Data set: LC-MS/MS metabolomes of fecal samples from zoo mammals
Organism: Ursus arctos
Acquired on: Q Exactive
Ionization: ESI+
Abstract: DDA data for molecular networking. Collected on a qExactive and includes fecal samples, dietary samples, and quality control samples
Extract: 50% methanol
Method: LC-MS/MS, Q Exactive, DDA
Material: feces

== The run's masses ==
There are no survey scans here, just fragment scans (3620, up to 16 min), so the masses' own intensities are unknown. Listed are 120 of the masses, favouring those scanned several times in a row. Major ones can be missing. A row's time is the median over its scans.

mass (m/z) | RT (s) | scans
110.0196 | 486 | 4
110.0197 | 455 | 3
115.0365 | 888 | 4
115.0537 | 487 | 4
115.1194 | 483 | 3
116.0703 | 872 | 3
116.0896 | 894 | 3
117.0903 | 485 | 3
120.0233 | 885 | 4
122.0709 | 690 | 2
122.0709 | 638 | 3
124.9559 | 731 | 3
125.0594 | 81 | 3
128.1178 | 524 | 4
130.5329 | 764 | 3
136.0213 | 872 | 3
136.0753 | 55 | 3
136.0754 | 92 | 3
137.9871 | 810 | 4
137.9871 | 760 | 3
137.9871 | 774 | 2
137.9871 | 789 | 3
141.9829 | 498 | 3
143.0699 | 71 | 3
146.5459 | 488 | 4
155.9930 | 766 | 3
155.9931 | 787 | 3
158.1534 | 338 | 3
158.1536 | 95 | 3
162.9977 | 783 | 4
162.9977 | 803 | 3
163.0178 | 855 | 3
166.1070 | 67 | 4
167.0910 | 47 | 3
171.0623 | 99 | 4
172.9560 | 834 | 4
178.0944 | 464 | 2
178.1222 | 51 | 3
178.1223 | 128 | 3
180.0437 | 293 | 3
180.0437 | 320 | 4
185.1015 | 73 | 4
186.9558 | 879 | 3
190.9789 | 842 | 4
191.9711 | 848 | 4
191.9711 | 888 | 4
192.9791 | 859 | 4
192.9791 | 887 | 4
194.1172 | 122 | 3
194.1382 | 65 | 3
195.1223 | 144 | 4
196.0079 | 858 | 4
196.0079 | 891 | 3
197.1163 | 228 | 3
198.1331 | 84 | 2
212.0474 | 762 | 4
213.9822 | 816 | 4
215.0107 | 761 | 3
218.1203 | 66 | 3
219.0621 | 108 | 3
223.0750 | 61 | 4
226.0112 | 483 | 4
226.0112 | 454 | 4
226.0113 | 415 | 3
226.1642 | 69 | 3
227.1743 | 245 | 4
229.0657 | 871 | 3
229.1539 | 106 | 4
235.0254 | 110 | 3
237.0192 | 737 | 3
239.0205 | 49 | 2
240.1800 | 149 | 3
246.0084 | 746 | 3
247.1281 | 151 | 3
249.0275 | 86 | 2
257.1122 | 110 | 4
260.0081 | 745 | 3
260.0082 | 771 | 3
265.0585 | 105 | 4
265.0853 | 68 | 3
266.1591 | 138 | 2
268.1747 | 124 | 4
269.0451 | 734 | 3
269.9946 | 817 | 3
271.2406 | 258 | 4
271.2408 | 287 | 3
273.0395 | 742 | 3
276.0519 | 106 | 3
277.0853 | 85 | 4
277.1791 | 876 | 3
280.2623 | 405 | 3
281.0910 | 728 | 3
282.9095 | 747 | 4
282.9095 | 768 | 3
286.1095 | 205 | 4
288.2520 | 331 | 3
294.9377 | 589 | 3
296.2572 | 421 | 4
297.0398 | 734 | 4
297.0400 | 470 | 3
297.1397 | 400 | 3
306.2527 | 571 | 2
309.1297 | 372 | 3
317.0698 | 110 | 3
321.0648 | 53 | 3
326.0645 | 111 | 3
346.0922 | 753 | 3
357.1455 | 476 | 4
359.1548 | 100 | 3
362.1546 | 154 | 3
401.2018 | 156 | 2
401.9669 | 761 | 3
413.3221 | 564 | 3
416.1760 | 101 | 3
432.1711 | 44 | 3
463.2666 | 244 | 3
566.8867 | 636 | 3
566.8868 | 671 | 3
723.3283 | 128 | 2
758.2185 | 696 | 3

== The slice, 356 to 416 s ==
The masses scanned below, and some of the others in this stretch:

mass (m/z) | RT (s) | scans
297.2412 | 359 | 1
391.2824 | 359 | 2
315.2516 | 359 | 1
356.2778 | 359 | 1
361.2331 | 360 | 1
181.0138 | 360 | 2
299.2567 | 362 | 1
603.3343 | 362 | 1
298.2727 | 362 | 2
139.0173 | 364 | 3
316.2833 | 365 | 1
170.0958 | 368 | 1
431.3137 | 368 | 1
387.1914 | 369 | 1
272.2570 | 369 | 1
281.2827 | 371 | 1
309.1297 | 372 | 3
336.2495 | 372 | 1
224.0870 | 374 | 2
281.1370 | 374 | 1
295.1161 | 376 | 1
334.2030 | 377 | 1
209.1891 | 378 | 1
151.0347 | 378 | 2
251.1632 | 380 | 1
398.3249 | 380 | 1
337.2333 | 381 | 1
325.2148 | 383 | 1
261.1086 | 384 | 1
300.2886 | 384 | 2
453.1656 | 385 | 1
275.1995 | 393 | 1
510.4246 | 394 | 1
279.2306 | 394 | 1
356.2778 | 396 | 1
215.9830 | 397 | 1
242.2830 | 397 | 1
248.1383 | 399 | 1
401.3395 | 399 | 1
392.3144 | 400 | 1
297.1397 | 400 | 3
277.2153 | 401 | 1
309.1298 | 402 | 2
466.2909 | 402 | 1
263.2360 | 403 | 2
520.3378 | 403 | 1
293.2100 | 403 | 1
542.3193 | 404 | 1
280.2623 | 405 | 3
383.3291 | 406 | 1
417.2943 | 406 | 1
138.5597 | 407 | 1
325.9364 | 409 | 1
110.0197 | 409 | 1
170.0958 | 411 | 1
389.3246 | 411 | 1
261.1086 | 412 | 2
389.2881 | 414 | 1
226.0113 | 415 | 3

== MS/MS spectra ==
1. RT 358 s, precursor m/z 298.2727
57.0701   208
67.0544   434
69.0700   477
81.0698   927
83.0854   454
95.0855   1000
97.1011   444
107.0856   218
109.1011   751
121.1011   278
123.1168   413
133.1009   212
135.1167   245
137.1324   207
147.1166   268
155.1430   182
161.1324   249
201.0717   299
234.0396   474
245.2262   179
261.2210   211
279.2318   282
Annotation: The ion is C18H36NO2+.
Fragment ions:
  245.2262 C18H29+ (2 H2O + NH3 lost)
  161.1324 C12H17+
  155.1430 C10H19O+
  147.1166 C11H15+
  137.1324 C10H17+
  135.1167 C10H15+
  133.1009 C10H13+
  123.1168 C9H15+
  121.1011 C9H13+
  109.1011 C8H13+
  107.0856 C8H11+
  97.1011 C7H13+
  95.0855 C7H11+
  83.0854 C6H11+
  81.0698 C6H9+
  69.0700 C5H9+
  67.0544 C5H7+
  57.0701 C4H9+

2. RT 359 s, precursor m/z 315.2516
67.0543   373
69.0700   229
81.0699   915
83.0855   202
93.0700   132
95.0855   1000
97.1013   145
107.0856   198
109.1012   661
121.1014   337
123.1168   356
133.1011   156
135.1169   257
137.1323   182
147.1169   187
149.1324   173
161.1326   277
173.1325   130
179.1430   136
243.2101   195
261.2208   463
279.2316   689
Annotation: Likely formula C18H34O4 ([M+H]+, ion C18H35O4+).
Ranked candidates for C18H34O4 [M+H]+:
  18-hydroxy-(9,10)-epoxy-octadecanoate, O=C(O)CCCCCCCC1OC1CCCCCCCCO: 10%
  other: 90%
Fragment ions:
  279.2316 C18H31O2+ (2 H2O lost)
  261.2208 C18H29O+ (3 H2O lost)
  243.2101 C18H27+
  173.1325 C13H17+
  161.1326 C12H17+
  149.1324 C11H17+
  147.1169 C11H15+
  137.1323 C10H17+
  135.1169 C10H15+
  133.1011 C10H13+
  123.1168 C9H15+
  121.1014 C9H13+
  109.1012 C8H13+
  107.0856 C8H11+
  97.1013 C7H13+
  95.0855 C7H11+
  93.0700 C7H9+
  83.0855 C6H11+
  81.0699 C6H9+
  69.0700 C5H9+
  67.0543 C5H7+

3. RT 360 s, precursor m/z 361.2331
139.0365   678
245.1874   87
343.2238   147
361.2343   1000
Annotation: Likely formula C20H34O4 ([M+Na]+, ion C20H34NaO4+).
Fragment ions:
  361.2343 C20H34NaO4+ (precursor)
  343.2238 C20H32NaO3+ (H2O lost)
  245.1874 C15H26NaO+
  139.0365 C5H8NaO3+

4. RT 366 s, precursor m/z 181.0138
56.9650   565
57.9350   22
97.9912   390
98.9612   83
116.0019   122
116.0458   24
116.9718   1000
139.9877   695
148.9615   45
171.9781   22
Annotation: Likely inorganic or metal-containing ion.

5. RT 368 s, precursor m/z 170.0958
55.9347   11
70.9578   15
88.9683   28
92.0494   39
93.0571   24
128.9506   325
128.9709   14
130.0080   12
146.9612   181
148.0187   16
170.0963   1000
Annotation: Ion formula probably C12H12N+.

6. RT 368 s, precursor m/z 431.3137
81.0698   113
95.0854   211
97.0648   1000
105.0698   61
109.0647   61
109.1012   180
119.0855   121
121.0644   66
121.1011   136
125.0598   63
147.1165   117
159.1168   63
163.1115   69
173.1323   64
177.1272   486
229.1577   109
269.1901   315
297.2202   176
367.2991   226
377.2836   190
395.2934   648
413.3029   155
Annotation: [M+H]+ of C27H42O4; best candidate, uncertain: CC(CCCC(C)C1CCC2C3C(O)CC4=CC(=O)CCC4(C)C3CCC12C)C(=O)O. Class: Steroids and steroid derivatives.
Ranked candidates for C27H42O4 [M+H]+:
  CC(CCCC(C)C1CCC2C3C(O)CC4=CC(=O)CCC4(C)C3CCC12C)C(=O)O: 63%
  other: 37%
Fragment ions:
  395.2934 C27H39O2+ (2 H2O lost)
  377.2836 C27H37O+ (3 H2O lost)
  367.2991 C26H39O+ (CH2O2 + H2O lost)
  297.2202 C21H29O+
  269.1901 C19H25O+
  229.1577 C16H21O+
  177.1272 C12H17O+
  173.1323 C13H17+
  163.1115 C11H15O+
  159.1168 C12H15+
  147.1165 C11H15+
  125.0598 C7H9O2+
  121.1011 C9H13+
  121.0644 C8H9O+
  119.0855 C9H11+
  109.1012 C8H13+
  109.0647 C7H9O+
  105.0698 C8H9+
  97.0648 C6H9O+
  95.0854 C7H11+
  81.0698 C6H9+

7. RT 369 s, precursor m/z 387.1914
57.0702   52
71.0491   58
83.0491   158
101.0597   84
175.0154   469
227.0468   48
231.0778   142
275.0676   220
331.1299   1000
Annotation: Ion formula probably C21H27N2O5+.
Fragment ions:
  331.1299 C17H19N2O5+ (C4H8 lost)
  101.0597 C5H9O2+
  83.0491 C5H7O+
  71.0491 C4H7O+
  57.0702 C4H9+

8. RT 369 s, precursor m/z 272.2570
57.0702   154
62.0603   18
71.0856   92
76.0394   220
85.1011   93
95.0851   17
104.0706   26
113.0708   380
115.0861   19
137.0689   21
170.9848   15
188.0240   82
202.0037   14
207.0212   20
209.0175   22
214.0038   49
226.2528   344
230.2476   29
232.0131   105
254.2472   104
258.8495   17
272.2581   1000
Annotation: The ion is C16H34NO2+. Class: Carboxylic acids and derivatives.
Fragment ions:
  272.2581 C16H34NO2+ (precursor)
  254.2472 C16H32NO+ (H2O lost)
  230.2476 C14H32NO+ (C2H2O lost)
  226.2528 C15H32N+ (CH2O2 lost)
  104.0706 C4H10NO2+
  95.0851 C7H11+
  85.1011 C6H13+
  76.0394 C2H6NO2+
  71.0856 C5H11+
  62.0603 C2H8NO+
  57.0702 C4H9+

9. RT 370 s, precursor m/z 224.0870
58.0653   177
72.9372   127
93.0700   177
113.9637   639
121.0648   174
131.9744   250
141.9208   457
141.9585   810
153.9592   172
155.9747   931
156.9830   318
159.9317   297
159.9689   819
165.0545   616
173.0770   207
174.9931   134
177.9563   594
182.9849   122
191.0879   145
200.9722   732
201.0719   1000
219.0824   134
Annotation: Low-mass fragments fit 121.0648 C8H9O+, 93.0700 C7H9+, 58.0653 C3H8N+. Formula: undetermined. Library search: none.

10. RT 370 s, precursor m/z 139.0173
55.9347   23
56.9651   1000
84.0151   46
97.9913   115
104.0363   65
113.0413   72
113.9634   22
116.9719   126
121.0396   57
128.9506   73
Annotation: Probably not a sample metabolite as such: calcium adduct ion, CaC4H7N2O+.

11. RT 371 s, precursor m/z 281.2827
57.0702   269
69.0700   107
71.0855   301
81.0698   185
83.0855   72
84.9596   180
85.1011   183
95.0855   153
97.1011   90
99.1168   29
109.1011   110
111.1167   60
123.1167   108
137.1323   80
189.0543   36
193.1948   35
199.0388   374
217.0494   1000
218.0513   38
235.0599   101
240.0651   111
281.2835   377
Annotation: Ion formula probably C19H37O+. The call may need more than this one scan.

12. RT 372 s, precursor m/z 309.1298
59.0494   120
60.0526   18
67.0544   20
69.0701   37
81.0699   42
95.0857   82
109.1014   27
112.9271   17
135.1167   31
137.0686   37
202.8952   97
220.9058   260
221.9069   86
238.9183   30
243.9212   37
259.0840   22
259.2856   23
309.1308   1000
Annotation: Low-mass fragments fit 135.1167 C10H15+, 109.1014 C8H13+, 95.0857 C7H11+, 81.0699 C6H9+, 69.0701 C5H9+, 67.0544 C5H7+, 59.0494 C3H7O+. Formula: undetermined. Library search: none.

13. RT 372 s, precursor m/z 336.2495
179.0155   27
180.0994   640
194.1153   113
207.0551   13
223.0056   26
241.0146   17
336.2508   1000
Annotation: Tentatively N-palmitoylglycine, CCCCCCCCCCCCCCCC(=O)NCC(=O)O or a related isomer (C18H35NO3, [M+Na]+). A better scan would help confirm this.
Ranked candidates for C18H35NO3 [M+Na]+:
  N-palmitoylglycine, CCCCCCCCCCCCCCCC(=O)NCC(=O)O: 33%
  9-(nonanoylamino)nonanoic Acid, CCCCCCCCC(=O)NCCCCCCCCC(=O)O: 5%
  other: 62%
Fragment ions:
  336.2508 C18H35NNaO3+ (precursor)
  194.1153 C9H17NNaO2+
  180.0994 C8H15NNaO2+

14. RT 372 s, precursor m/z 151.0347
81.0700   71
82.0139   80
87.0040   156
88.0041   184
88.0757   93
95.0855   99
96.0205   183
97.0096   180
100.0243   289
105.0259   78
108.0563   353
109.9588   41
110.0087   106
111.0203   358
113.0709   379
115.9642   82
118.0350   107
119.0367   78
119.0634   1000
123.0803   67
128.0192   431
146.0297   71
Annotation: Formula: undetermined. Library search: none.

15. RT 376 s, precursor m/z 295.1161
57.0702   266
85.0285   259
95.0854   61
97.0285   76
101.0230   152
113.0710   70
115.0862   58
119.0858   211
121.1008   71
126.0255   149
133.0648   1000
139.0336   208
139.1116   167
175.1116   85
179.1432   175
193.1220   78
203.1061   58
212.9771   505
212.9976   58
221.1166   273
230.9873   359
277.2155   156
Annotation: Ion formula probably C15H19O6+.
Fragment ions:
  221.1166 C13H17O3+ (C2H2O3 lost)
  203.1061 C13H15O2+ (C2H4O4 lost)
  193.1220 C12H17O2+
  179.1432 C12H19O+
  175.1116 C12H15O+
  139.1116 C9H15O+
  133.0648 C9H9O+
  121.1008 C9H13+
  119.0858 C9H11+
  101.0230 C4H5O3+
  97.0285 C5H5O2+
  95.0854 C7H11+
  85.0285 C4H5O2+
  57.0702 C4H9+

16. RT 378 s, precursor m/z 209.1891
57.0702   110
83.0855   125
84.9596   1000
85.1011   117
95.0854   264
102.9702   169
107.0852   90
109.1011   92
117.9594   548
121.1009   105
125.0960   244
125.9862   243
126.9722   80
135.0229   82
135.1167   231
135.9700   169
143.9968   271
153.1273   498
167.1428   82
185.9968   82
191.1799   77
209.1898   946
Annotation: Ion formula probably C14H25O+.

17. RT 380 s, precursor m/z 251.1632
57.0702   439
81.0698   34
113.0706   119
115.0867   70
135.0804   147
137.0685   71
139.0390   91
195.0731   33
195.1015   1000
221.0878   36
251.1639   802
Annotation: [M+H]+ of C15H22O3; best candidate, uncertain: 3,5-Di-Tert-Butyl-4-Hydroxybenzoic Acid, CC(C)(C)c1cc(C(=O)O)cc(C(C)(C)C)c1O. Class: Benzene and substituted derivatives.
Ranked candidates for C15H22O3 [M+H]+:
  3,5-Di-Tert-Butyl-4-Hydroxybenzoic Acid, CC(C)(C)c1cc(C(=O)O)cc(C(C)(C)C)c1O: 68%
  other: 32%
Fragment ions:
  251.1639 C15H23O3+ (precursor)
  195.1015 C11H15O3+ (C4H8 lost)
  139.0390 C7H7O3+
  135.0804 C9H11O+
  57.0702 C4H9+

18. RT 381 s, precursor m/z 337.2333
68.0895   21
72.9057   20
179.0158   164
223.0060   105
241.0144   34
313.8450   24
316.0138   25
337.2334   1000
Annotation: Ion formula probably C18H34NaO4+. Another ion of the same compound would help confirm this.

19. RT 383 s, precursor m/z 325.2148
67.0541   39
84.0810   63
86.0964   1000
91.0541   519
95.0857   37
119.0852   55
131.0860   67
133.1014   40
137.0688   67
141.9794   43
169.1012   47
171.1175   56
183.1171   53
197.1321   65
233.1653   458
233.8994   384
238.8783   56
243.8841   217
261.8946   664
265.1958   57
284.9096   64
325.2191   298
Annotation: Low-mass fragments fit 131.0860 C10H11+, 119.0852 C9H11+, 91.0541 C7H7+, 86.0964 C5H12N+, 84.0810 C5H10N+. Commonly read as 91.0541 (benzyl or tropylium), 86.0964 (leucine or isoleucine immonium), though other structures fit. Formula: undetermined. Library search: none.

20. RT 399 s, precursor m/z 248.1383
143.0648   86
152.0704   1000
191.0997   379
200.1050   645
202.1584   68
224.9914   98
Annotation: Likely formula C13H17N3O2 ([M+H]+, ion C13H18N3O2+).

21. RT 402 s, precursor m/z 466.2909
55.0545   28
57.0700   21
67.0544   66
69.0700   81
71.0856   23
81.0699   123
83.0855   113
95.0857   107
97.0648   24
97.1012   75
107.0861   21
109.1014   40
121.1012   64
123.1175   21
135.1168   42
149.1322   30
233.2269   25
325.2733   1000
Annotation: Fragments are those of a lysophosphatidylethanolamine. Mass fits LPE 17:1, C22H44NO7P, as [M+H]+.
Fragment ions:
  325.2733 C20H37O3+
  135.1168 C10H15+
  121.1012 C9H13+
  97.1012 C7H13+
  95.0857 C7H11+
  83.0855 C6H11+
  81.0699 C6H9+
  69.0700 C5H9+
  67.0544 C5H7+

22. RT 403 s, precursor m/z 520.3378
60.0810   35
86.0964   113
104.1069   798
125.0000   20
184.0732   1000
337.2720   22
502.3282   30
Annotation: [M+H]+ of LPC 18:2, C26H50NO7P (rule-based lipid annotation). The chain is known only by its carbons and double bonds.
Fragment ions:
  184.0732 C5H15NO4P+
  104.1069 C5H14NO+
  86.0964 C5H12N+

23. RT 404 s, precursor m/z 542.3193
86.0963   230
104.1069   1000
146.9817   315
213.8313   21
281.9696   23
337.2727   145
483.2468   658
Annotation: Comes out with scan 22, and together they fit one molecule, C26H50NO7P, as [M+H]+ there and [M+Na]+ here. The ion is then C26H50NNaO7P+.
Fragment ions:
  483.2468 C23H41NaO7P+ (C3H9N lost)
  337.2727 C21H37O3+
  146.9817 C2H5NaO4P+
  104.1069 C5H14NO+
  86.0963 C5H12N+

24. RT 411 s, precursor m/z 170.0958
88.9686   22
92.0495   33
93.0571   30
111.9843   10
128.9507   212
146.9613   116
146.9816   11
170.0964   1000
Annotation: The ion is C12H12N+.

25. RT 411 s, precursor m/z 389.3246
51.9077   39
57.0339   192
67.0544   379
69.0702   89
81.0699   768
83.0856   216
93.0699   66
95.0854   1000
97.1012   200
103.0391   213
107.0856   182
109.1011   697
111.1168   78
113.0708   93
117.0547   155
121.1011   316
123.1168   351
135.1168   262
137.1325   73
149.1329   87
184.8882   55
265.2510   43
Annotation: Likely formula C22H44O5 ([M+H]+, ion C22H45O5+).
Fragment ions:
  149.1329 C11H17+
  137.1325 C10H17+
  135.1168 C10H15+
  123.1168 C9H15+
  121.1011 C9H13+
  117.0547 C5H9O3+
  111.1168 C8H15+
  109.1011 C8H13+
  107.0856 C8H11+
  103.0391 C4H7O3+
  97.1012 C7H13+
  95.0854 C7H11+
  93.0699 C7H9+
  83.0856 C6H11+
  81.0699 C6H9+
  69.0702 C5H9+
  67.0544 C5H7+
  57.0339 C3H5O+

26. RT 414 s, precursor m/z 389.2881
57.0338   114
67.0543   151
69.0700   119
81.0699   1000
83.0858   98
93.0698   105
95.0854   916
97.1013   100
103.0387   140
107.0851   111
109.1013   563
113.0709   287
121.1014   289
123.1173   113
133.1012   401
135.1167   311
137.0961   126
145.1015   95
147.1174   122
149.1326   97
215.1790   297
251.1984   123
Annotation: A weak lead: MG 18:1;O2, C21H40O6, [M+H]+.
Fragment ions:
  149.1326 C11H17+
  147.1174 C11H15+
  145.1015 C11H13+
  137.0961 C9H13O+
  135.1167 C10H15+
  133.1012 C10H13+
  123.1173 C9H15+
  121.1014 C9H13+
  109.1013 C8H13+
  107.0851 C8H11+
  103.0387 C4H7O3+
  97.1013 C7H13+
  95.0854 C7H11+
  93.0698 C7H9+
  83.0858 C6H11+
  81.0699 C6H9+
  69.0700 C5H9+
  67.0543 C5H7+
  57.0338 C3H5O+

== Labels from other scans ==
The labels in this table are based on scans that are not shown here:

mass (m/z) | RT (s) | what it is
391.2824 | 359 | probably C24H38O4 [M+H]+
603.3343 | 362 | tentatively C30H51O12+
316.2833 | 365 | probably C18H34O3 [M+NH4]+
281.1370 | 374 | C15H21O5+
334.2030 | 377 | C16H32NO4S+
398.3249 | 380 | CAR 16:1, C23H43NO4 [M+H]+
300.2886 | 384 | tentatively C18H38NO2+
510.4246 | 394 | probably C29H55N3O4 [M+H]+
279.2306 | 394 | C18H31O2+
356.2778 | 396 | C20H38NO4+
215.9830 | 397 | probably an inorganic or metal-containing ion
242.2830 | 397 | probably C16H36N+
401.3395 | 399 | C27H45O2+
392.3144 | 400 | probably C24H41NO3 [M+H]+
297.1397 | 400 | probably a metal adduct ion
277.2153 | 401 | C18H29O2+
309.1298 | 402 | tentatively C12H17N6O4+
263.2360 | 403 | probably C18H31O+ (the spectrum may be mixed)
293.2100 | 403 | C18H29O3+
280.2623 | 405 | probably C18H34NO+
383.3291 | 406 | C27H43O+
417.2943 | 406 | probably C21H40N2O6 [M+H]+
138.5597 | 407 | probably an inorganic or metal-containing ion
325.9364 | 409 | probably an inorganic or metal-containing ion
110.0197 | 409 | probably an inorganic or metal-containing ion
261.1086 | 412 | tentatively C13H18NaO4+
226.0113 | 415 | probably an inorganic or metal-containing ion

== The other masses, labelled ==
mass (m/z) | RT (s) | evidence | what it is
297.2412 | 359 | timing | probably [M+H-H2O]+ of the molecule that gives 315.2516 (C18H34O4)
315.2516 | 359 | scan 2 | probably C18H34O4 [M+H]+
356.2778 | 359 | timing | probably [M+NH4]+ of the molecule that gives 361.2331 (C20H34O4)
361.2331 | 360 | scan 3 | probably C20H34O4 [M+Na]+
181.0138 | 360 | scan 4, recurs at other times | probably an inorganic or metal-containing ion (perhaps background, or a peak's tail)
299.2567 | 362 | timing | probably [M+H]+ of the molecule that gives 316.2833 (C18H34O3)
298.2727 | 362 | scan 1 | C18H36NO2+
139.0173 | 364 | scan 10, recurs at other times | probably a calcium adduct ion (perhaps background, or a peak's tail)
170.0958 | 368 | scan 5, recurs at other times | tentatively C12H12N+ (perhaps background, or a peak's tail)
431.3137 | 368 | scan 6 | tentatively CC(CCCC(C)C1CCC2C3C(O)CC4=CC(=O)CCC4(C)C3CCC12C)C(=O)O, C27H42O4 [M+H]+
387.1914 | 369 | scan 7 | tentatively C21H27N2O5+
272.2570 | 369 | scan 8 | C16H34NO2+
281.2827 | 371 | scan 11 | tentatively C19H37O+
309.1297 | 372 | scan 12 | unknown
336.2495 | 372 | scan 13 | tentatively N-palmitoylglycine or an isomer, C18H35NO3 [M+Na]+
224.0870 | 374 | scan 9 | unknown
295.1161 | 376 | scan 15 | tentatively C15H19O6+
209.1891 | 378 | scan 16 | tentatively C14H25O+
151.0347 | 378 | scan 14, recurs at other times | unknown (perhaps background, or a peak's tail)
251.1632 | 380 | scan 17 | tentatively 3,5-Di-Tert-Butyl-4-Hydroxybenzoic Acid, C15H22O3 [M+H]+, usually a lab contaminant
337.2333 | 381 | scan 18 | tentatively C18H34NaO4+
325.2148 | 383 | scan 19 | unknown
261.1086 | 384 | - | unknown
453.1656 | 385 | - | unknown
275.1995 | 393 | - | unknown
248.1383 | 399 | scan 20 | probably C13H17N3O2 [M+H]+
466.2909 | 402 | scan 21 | LPE 17:1, C22H44NO7P [M+H]+
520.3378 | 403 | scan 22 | LPC 18:2, C26H50NO7P [M+H]+
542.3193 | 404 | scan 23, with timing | probably [M+Na]+ of the molecule that gives 520.3378 (LPC 18:2)
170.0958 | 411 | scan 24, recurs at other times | probably C12H12N+ (perhaps background, or a peak's tail)
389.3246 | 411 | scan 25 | probably C22H44O5 [M+H]+
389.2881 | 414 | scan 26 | tentatively MG 18:1;O2, C21H40O6 [M+H]+

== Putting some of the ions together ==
- At 359 s, 2 masses probably come from one molecule, C18H34O4: 315.2516 [M+H]+ and 297.2412 [M+H-H2O]+.
- At 360 s, 2 masses probably come from one molecule, C20H34O4: 361.2331 [M+Na]+ and 356.2778 [M+NH4]+.
- At 365 s, 2 masses probably come from one molecule, C18H34O3: 316.2833 [M+NH4]+ and 299.2567 [M+H]+.
- At 403 s, 2 masses probably come from one molecule, LPC 18:2 (C26H50NO7P): 520.3378 [M+H]+ and 542.3193 [M+Na]+.